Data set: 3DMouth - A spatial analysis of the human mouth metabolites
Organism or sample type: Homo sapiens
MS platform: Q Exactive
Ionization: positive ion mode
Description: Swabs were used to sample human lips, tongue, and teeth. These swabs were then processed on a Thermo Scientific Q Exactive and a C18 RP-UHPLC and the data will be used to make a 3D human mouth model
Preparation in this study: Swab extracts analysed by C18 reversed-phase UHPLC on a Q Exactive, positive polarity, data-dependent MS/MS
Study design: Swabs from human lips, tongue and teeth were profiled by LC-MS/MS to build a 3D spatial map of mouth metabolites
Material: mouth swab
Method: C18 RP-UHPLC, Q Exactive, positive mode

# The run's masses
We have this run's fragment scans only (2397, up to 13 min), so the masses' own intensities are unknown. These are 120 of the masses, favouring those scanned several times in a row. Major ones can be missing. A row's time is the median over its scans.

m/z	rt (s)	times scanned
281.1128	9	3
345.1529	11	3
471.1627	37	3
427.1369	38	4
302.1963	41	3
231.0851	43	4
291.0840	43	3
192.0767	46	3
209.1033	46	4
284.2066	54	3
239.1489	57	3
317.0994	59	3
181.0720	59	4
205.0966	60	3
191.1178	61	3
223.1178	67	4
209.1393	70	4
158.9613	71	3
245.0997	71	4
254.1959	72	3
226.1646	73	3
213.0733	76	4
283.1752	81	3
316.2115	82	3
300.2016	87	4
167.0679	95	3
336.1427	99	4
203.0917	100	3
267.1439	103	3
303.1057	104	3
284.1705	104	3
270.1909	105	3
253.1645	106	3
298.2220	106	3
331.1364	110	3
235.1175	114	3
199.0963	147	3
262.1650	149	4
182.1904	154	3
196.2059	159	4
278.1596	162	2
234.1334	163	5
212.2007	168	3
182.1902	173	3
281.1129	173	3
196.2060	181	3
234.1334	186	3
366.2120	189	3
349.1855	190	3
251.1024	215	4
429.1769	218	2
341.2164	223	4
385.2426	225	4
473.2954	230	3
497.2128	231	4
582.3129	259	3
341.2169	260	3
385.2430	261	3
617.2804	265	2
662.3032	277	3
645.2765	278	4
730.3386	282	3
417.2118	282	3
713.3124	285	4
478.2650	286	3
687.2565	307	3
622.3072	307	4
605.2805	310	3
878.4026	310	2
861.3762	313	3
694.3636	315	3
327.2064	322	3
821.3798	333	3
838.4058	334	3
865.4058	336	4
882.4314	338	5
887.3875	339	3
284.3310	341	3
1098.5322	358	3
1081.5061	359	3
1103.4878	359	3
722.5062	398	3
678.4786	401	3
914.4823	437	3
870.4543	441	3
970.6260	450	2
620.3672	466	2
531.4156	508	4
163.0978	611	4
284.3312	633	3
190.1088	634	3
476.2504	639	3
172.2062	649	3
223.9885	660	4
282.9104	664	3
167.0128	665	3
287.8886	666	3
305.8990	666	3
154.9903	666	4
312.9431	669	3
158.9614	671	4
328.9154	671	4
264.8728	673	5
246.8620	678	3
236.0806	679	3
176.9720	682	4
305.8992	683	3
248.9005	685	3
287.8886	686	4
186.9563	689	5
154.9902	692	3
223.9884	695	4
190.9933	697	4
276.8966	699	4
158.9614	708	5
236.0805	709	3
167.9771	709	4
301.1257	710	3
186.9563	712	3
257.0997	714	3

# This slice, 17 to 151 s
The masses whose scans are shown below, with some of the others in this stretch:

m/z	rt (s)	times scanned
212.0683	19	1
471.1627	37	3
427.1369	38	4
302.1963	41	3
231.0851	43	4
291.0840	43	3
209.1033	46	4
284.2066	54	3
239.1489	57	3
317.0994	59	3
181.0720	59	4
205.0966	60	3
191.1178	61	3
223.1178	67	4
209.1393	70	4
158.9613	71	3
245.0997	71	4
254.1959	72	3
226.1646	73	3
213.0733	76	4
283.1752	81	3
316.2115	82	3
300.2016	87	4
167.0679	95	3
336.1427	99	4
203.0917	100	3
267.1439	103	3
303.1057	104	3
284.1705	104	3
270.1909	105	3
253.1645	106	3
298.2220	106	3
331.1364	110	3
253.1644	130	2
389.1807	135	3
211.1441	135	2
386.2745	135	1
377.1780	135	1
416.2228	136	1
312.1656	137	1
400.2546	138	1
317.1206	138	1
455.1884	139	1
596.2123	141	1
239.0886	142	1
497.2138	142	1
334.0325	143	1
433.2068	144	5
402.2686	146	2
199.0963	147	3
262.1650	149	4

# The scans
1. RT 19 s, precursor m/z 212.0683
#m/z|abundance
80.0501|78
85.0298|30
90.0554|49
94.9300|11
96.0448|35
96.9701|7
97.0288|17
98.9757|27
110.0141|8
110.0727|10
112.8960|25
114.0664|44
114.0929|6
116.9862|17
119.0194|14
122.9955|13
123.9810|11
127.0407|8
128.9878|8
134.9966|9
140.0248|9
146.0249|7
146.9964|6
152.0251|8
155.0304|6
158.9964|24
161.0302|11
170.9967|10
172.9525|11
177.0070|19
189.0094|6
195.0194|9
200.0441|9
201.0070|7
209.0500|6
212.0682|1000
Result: The ion is C8H15KNO3+. Another ion of the same compound would help confirm this.
Assigned peaks:
- 212.0682 C8H15KNO3+ precursor
- 127.0407 C6H7O3+
- 123.9810 C3H3KNO2+ loss of C5H12O
- 114.0929 C6H12NO+ loss of C2H3KO2
- 97.0288 C5H5O2+
- 96.9701 C2H2KO2+
- 96.0448 C5H6NO+
- 90.0554 C3H8NO2+
- 85.0298 C4H5O2+
- 80.0501 C5H6N+

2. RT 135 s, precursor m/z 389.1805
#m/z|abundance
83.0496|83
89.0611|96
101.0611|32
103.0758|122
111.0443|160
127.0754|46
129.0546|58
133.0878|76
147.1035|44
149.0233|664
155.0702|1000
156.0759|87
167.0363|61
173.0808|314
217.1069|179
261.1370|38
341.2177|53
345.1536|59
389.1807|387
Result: [M+H]+ of C18H28O9; best candidate, uncertain: 1,4,7,14,17-pentaoxacyclotricosane-8,13,18,23-tetrone, O=C1CCCCC(=O)OCCOC(=O)CCCCC(=O)OCCOCCO1.
Possible structures for C18H28O9 [M+H]+ (probability):
- 1,4,7,14,17-pentaoxacyclotricosane-8,13,18,23-tetrone, O=C1CCCCC(=O)OCCOC(=O)CCCCC(=O)OCCOCCO1: 0.64
- other: 0.36
Assigned peaks:
- 389.1807 C18H29O9+ precursor
- 345.1536 C16H25O8+ loss of C2H4O
- 217.1069 C10H17O5+
- 173.0808 C8H13O4+
- 149.0233 C8H5O3+
- 147.1035 C7H15O3+
- 129.0546 C6H9O3+
- 127.0754 C7H11O2+
- 111.0443 C6H7O2+
- 103.0758 C5H11O2+
- 89.0611 C4H9O2+
- 83.0496 C5H7O+

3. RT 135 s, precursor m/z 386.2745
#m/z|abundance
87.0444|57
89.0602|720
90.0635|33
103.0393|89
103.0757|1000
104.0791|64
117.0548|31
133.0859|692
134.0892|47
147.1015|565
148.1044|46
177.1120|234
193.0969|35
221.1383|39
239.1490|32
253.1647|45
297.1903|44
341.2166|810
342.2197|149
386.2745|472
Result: Ion formula probably C17H40NO8+.
Assigned peaks:
- 386.2745 C17H40NO8+ precursor
- 341.2166 C15H33O8+ loss of C2H7N
- 297.1903 C13H29O7+ loss of C4H11NO
- 253.1647 C11H25O6+
- 177.1120 C8H17O4+
- 147.1015 C7H15O3+
- 103.0757 C5H11O2+
- 103.0393 C4H7O3+
- 89.0602 C4H9O2+
- 87.0444 C4H7O2+

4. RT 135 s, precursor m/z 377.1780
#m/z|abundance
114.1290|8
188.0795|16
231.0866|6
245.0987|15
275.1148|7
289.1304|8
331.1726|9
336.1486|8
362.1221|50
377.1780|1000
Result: The ion is C15H30NaO9+. Another ion of the same compound would help confirm this.

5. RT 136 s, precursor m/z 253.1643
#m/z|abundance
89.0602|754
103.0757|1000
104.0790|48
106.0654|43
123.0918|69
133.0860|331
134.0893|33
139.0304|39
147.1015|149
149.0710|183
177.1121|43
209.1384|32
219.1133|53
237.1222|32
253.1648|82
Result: Tentatively 2,5,8,11,14-Pentaoxahexadecan-16-ol, COCCOCCOCCOCCOCCO or a related isomer (C11H24O6, [M+H]+).
Possible structures for C11H24O6 [M+H]+ (probability):
- 2,5,8,11,14-Pentaoxahexadecan-16-ol, COCCOCCOCCOCCOCCO: 0.23
- other: 0.77
Assigned peaks:
- 253.1648 C11H25O6+ precursor
- 177.1121 C8H17O4+ loss of C3H8O2
- 147.1015 C7H15O3+
- 103.0757 C5H11O2+
- 89.0602 C4H9O2+

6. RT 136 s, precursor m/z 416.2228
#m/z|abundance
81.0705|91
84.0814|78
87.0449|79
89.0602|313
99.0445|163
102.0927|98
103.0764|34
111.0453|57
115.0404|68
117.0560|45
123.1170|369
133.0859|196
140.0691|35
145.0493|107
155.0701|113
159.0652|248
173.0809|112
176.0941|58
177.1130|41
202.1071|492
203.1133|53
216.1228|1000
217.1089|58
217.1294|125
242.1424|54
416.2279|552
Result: Likely formula C20H33NO8 ([M+H]+, ion C20H34NO8+). This scan alone may not settle the call.
Assigned peaks:
- 416.2279 C20H34NO8+ precursor
- 217.1089 C10H17O5+
- 216.1228 C10H18NO4+
- 202.1071 C9H16NO4+
- 177.1130 C8H17O4+
- 176.0941 C7H14NO4+
- 173.0809 C8H13O4+
- 159.0652 C7H11O4+
- 145.0493 C6H9O4+
- 123.1170 C9H15+
- 117.0560 C5H9O3+
- 115.0404 C5H7O3+
- 111.0453 C6H7O2+
- 102.0927 C5H12NO+
- 99.0445 C5H7O2+
- 89.0602 C4H9O2+
- 87.0449 C4H7O2+
- 84.0814 C5H10N+
- 81.0705 C6H9+

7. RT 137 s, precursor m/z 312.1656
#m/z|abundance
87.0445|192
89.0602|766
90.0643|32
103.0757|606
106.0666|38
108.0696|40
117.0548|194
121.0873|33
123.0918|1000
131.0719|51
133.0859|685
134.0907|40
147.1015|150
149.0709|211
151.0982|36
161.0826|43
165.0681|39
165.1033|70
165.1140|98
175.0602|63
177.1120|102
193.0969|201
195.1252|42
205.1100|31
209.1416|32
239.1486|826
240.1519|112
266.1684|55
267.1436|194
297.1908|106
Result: Ion formula probably C12H26NO8+. Another ion of the same compound would help confirm this.
Assigned peaks:
- 267.1436 C11H23O7+ loss of CH3NO
- 239.1486 C10H23O6+ loss of C2H3NO2
- 177.1120 C8H17O4+
- 165.1140 C7H17O4+
- 161.0826 C7H13O4+
- 147.1015 C7H15O3+
- 131.0719 C6H11O3+
- 117.0548 C5H9O3+
- 103.0757 C5H11O2+
- 89.0602 C4H9O2+
- 87.0445 C4H7O2+

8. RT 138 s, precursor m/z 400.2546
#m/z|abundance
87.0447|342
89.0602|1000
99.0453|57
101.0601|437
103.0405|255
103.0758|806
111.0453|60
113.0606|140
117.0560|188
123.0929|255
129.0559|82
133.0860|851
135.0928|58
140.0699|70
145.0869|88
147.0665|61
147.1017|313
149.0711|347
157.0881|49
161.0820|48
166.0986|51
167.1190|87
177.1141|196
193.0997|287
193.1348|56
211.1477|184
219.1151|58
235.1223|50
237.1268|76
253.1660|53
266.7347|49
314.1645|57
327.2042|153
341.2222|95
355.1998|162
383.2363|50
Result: Likely formula C17H34O9 ([M+NH4]+, ion C17H38NO9+). This scan alone may not settle the call.
Assigned peaks:
- 355.1998 C15H31O9+ loss of C2H7N
- 327.2042 C14H31O8+ loss of C3H7NO
- 253.1660 C11H25O6+
- 211.1477 C16H19+
- 193.0997 C15H13+
- 177.1141 C8H17O4+
- 161.0820 C7H13O4+
- 147.1017 C7H15O3+
- 147.0665 C6H11O4+
- 145.0869 C7H13O3+
- 129.0559 C6H9O3+
- 117.0560 C5H9O3+
- 113.0606 C6H9O2+
- 111.0453 C6H7O2+
- 103.0758 C5H11O2+
- 103.0405 C4H7O3+
- 101.0601 C5H9O2+
- 99.0453 C5H7O2+
- 89.0602 C4H9O2+
- 87.0447 C4H7O2+

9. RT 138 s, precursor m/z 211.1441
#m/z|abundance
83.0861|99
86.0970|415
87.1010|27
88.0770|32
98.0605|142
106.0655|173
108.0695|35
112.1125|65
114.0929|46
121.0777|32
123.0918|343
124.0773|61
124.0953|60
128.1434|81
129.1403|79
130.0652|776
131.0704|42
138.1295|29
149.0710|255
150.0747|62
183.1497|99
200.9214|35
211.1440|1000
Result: Likely formula C11H18N2O2 ([M+H]+, ion C11H19N2O2+).
Assigned peaks:
- 211.1440 C11H19N2O2+ precursor
- 183.1497 C10H19N2O+ loss of CO
- 149.0710 C8H9N2O+
- 130.0652 C9H8N+
- 129.1403 C7H17N2+ loss of C4H2O2
- 128.1434 C8H18N+ loss of C3HNO2
- 124.0773 C7H10NO+ loss of C4H9NO
- 123.0918 C7H11N2+ loss of C4H8O2
- 121.0777 C7H9N2+ loss of C4H10O2
- 114.0929 C6H12NO+ loss of C5H7NO
- 112.1125 C7H14N+ loss of C4H5NO2
- 106.0655 C7H8N+
- 98.0605 C5H8NO+
- 88.0770 C4H10NO+
- 86.0970 C5H12N+
- 83.0861 C6H11+

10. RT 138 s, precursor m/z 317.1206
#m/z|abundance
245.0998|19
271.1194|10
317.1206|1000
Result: Likely formula C12H22O8 ([M+Na]+, ion C12H22NaO8+). This scan alone may not settle the call.
Possible structures for C12H22O8 [M+Na]+ (probability):
- O=C(O)CCOCCOCCOCCOCCC(=O)O: 0.30
- C=CC(=O)OCC(O)COCC(O)COCC(O)CO: 0.05
- other: 0.65

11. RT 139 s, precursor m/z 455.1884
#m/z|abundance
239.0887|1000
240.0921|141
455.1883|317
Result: Ion formula probably C20H32NaO10+. Another ion of the same compound would help confirm this.

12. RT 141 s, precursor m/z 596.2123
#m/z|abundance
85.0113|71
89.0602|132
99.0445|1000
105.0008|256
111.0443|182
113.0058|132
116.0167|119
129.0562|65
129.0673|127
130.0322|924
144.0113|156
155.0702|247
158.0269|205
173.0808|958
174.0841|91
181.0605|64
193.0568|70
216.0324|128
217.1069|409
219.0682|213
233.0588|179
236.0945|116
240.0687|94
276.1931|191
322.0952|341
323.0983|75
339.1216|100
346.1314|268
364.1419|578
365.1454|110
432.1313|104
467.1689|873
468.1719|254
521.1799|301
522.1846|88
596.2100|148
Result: Likely formula C23H37N3O13S ([M+H]+, ion C23H38N3O13S+). Class: Carboxylic acids and derivatives.
Possible structures for C23H37N3O13S [M+H]+ (probability):
- NC(CCC(=O)NC(CSCCC(=O)OCCOCCOC(=O)CCCCC(=O)O)C(=O)NCC(=O)O)C(=O)O (in silico): 0.10
- other: 0.90
Assigned peaks:
- 596.2100 C23H38N3O13S+ precursor
- 521.1799 C21H33N2O11S+ loss of C2H5NO2
- 467.1689 C18H31N2O10S+
- 276.1931 C12H26N3O4+
- 219.0682 C9H15O4S+
- 216.0324 C8H10NO4S+
- 181.0605 C8H9N2O3+
- 173.0808 C8H13O4+
- 158.0269 C6H8NO2S+
- 144.0113 C5H6NO2S+
- 130.0322 C5H8NOS+
- 129.0673 C5H9N2O2+
- 129.0562 C6H9O3+
- 116.0167 C4H6NOS+
- 113.0058 C5H5OS+
- 111.0443 C6H7O2+
- 105.0008 C3H5O2S+
- 99.0445 C5H7O2+
- 89.0602 C4H9O2+
- 85.0113 C4H5S+

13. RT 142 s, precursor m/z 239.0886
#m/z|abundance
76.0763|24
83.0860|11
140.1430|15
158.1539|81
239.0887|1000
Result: The ion is C10H16NaO5+. Another ion of the same compound would help confirm this.

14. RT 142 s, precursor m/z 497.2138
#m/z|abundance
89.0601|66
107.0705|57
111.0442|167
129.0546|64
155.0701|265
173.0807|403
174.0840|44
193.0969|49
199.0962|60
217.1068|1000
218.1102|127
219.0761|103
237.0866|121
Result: Likely magnesium adduct ion: MgC17H37N4O9S+. This scan alone may not settle the call.

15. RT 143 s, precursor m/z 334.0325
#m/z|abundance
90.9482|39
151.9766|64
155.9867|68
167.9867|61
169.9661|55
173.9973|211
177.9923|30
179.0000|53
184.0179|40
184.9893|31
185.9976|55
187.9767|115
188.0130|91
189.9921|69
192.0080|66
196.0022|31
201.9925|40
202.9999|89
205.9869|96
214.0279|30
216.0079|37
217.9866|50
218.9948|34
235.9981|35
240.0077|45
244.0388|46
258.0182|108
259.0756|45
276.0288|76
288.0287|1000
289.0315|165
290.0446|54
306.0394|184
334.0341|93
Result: Likely iron adduct ion: FeC11H18O8+.

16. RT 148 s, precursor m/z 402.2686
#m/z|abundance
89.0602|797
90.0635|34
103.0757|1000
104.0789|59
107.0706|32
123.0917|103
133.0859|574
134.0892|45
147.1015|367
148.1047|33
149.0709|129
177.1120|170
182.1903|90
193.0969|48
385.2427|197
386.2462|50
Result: Likely COCCOCCOCCOCCOCCOCCOCCOCCO (C17H36O9, [M+NH4]+).
Possible structures for C17H36O9 [M+NH4]+ (probability):
- COCCOCCOCCOCCOCCOCCOCCOCCO: 0.77
- other: 0.23
Assigned peaks:
- 385.2427 C17H37O9+ loss of NH3
- 182.1903 C12H24N+
- 177.1120 C8H17O4+
- 147.1015 C7H15O3+ (*CCOCCOCCOC)
- 103.0757 C5H11O2+ (*CCOCCOC)
- 89.0602 C4H9O2+

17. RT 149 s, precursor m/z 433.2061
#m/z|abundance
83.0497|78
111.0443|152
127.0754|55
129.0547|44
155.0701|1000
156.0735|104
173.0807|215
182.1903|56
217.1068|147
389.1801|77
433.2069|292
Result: [M+H]+ of C20H32O10; best candidate, uncertain: 1,4,7,14,17,20-hexaoxacyclohexacosane-8,13,21,26-tetrone, O=C1CCCCC(=O)OCCOCCOC(=O)CCCCC(=O)OCCOCCO1.
Possible structures for C20H32O10 [M+H]+ (probability):
- 1,4,7,14,17,20-hexaoxacyclohexacosane-8,13,21,26-tetrone, O=C1CCCCC(=O)OCCOCCOC(=O)CCCCC(=O)OCCOCCO1: 0.67
- other: 0.33
Assigned peaks:
- 433.2069 C20H33O10+ precursor
- 389.1801 C18H29O9+ loss of C2H4O
- 217.1068 C10H17O5+
- 173.0807 C8H13O4+
- 129.0547 C6H9O3+
- 127.0754 C7H11O2+
- 111.0443 C6H7O2+
- 83.0497 C5H7O+

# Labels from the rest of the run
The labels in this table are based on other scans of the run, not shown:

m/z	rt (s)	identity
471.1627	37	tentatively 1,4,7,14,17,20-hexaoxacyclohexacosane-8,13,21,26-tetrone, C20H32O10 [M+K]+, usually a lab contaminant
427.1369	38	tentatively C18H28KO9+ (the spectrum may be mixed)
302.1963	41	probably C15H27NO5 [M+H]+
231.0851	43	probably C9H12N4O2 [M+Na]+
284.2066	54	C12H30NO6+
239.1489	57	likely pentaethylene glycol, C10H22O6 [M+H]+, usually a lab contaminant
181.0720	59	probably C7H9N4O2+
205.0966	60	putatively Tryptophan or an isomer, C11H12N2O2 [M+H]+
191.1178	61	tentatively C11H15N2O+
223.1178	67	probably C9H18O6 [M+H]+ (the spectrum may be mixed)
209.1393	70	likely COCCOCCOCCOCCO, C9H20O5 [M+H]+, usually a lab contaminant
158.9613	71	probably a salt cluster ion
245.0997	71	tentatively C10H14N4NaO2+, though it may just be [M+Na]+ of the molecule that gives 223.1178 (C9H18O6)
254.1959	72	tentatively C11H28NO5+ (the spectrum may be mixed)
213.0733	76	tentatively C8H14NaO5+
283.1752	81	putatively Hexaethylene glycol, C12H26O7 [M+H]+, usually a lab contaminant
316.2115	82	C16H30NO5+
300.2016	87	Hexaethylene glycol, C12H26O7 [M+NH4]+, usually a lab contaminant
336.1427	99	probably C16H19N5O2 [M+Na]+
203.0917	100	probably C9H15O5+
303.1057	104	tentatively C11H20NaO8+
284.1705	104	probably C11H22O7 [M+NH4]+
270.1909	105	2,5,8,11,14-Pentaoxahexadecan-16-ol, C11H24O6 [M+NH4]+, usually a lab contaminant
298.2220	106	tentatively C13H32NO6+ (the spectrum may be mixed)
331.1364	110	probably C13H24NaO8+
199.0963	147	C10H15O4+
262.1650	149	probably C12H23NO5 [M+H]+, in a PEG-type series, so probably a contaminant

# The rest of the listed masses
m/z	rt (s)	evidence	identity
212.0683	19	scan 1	probably C8H15KNO3+
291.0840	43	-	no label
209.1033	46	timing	probably [M+H]+ of the molecule that gives 231.0851 (C9H12N4O2)
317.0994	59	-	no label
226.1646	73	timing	probably [M+NH4]+ of the molecule that gives 209.1393 (likely COCCOCCOCCOCCO), usually a lab contaminant
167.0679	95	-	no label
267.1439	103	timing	probably [M+H]+ of the molecule that gives 284.1705 (C11H22O7)
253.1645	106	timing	probably [M+H]+ of the molecule that gives 270.1909 (2,5,8,11,14-Pentaoxahexadecan-16-ol), usually a lab contaminant
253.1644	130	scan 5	tentatively 2,5,8,11,14-Pentaoxahexadecan-16-ol or an isomer, C11H24O6 [M+H]+, usually a lab contaminant
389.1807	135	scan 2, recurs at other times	tentatively 1,4,7,14,17-pentaoxacyclotricosane-8,13,18,23-tetrone, C18H28O9 [M+H]+, usually a lab contaminant (perhaps background, or a peak's tail)
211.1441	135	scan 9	probably C11H18N2O2 [M+H]+
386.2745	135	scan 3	tentatively C17H40NO8+
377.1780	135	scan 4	probably C15H30NaO9+
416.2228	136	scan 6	probably C20H33NO8 [M+H]+
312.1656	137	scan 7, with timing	probably [M+NH4]+ of the molecule that gives 317.1206 (C12H22O8)
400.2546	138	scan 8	probably C17H34O9 [M+NH4]+
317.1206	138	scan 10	probably C12H22O8 [M+Na]+
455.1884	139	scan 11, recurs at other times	tentatively C20H32NaO10+ (perhaps background, or a peak's tail)
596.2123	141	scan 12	probably C23H37N3O13S [M+H]+
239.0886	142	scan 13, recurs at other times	probably C10H16NaO5+ (perhaps background, or a peak's tail)
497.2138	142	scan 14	probably a magnesium adduct ion
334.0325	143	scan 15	probably an iron adduct ion
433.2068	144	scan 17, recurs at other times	tentatively 1,4,7,14,17,20-hexaoxacyclohexacosane-8,13,21,26-tetrone, C20H32O10 [M+H]+, usually a lab contaminant (perhaps background, or a peak's tail)
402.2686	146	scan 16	likely COCCOCCOCCOCCOCCOCCOCCOCCO, C17H36O9 [M+NH4]+, usually a lab contaminant

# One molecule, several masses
- At 43 s, 2 masses probably come from one molecule, C9H12N4O2: 231.0851 [M+Na]+ and 209.1033 [M+H]+.
- At 70 s, 2 masses probably come from one molecule, likely COCCOCCOCCOCCO (C9H20O5), usually a lab contaminant: 209.1393 [M+H]+ and 226.1646 [M+NH4]+.
- At 104 s, 2 masses probably come from one molecule, C11H22O7: 284.1705 [M+NH4]+ and 267.1439 [M+H]+.
- At 105 s, 2 masses probably come from one molecule, 2,5,8,11,14-Pentaoxahexadecan-16-ol (C11H24O6), usually a lab contaminant: 270.1909 [M+NH4]+ and 253.1645 [M+H]+.
- At 138 s, 2 masses probably come from one molecule, C12H22O8: 317.1206 [M+Na]+ and 312.1656 [M+NH4]+.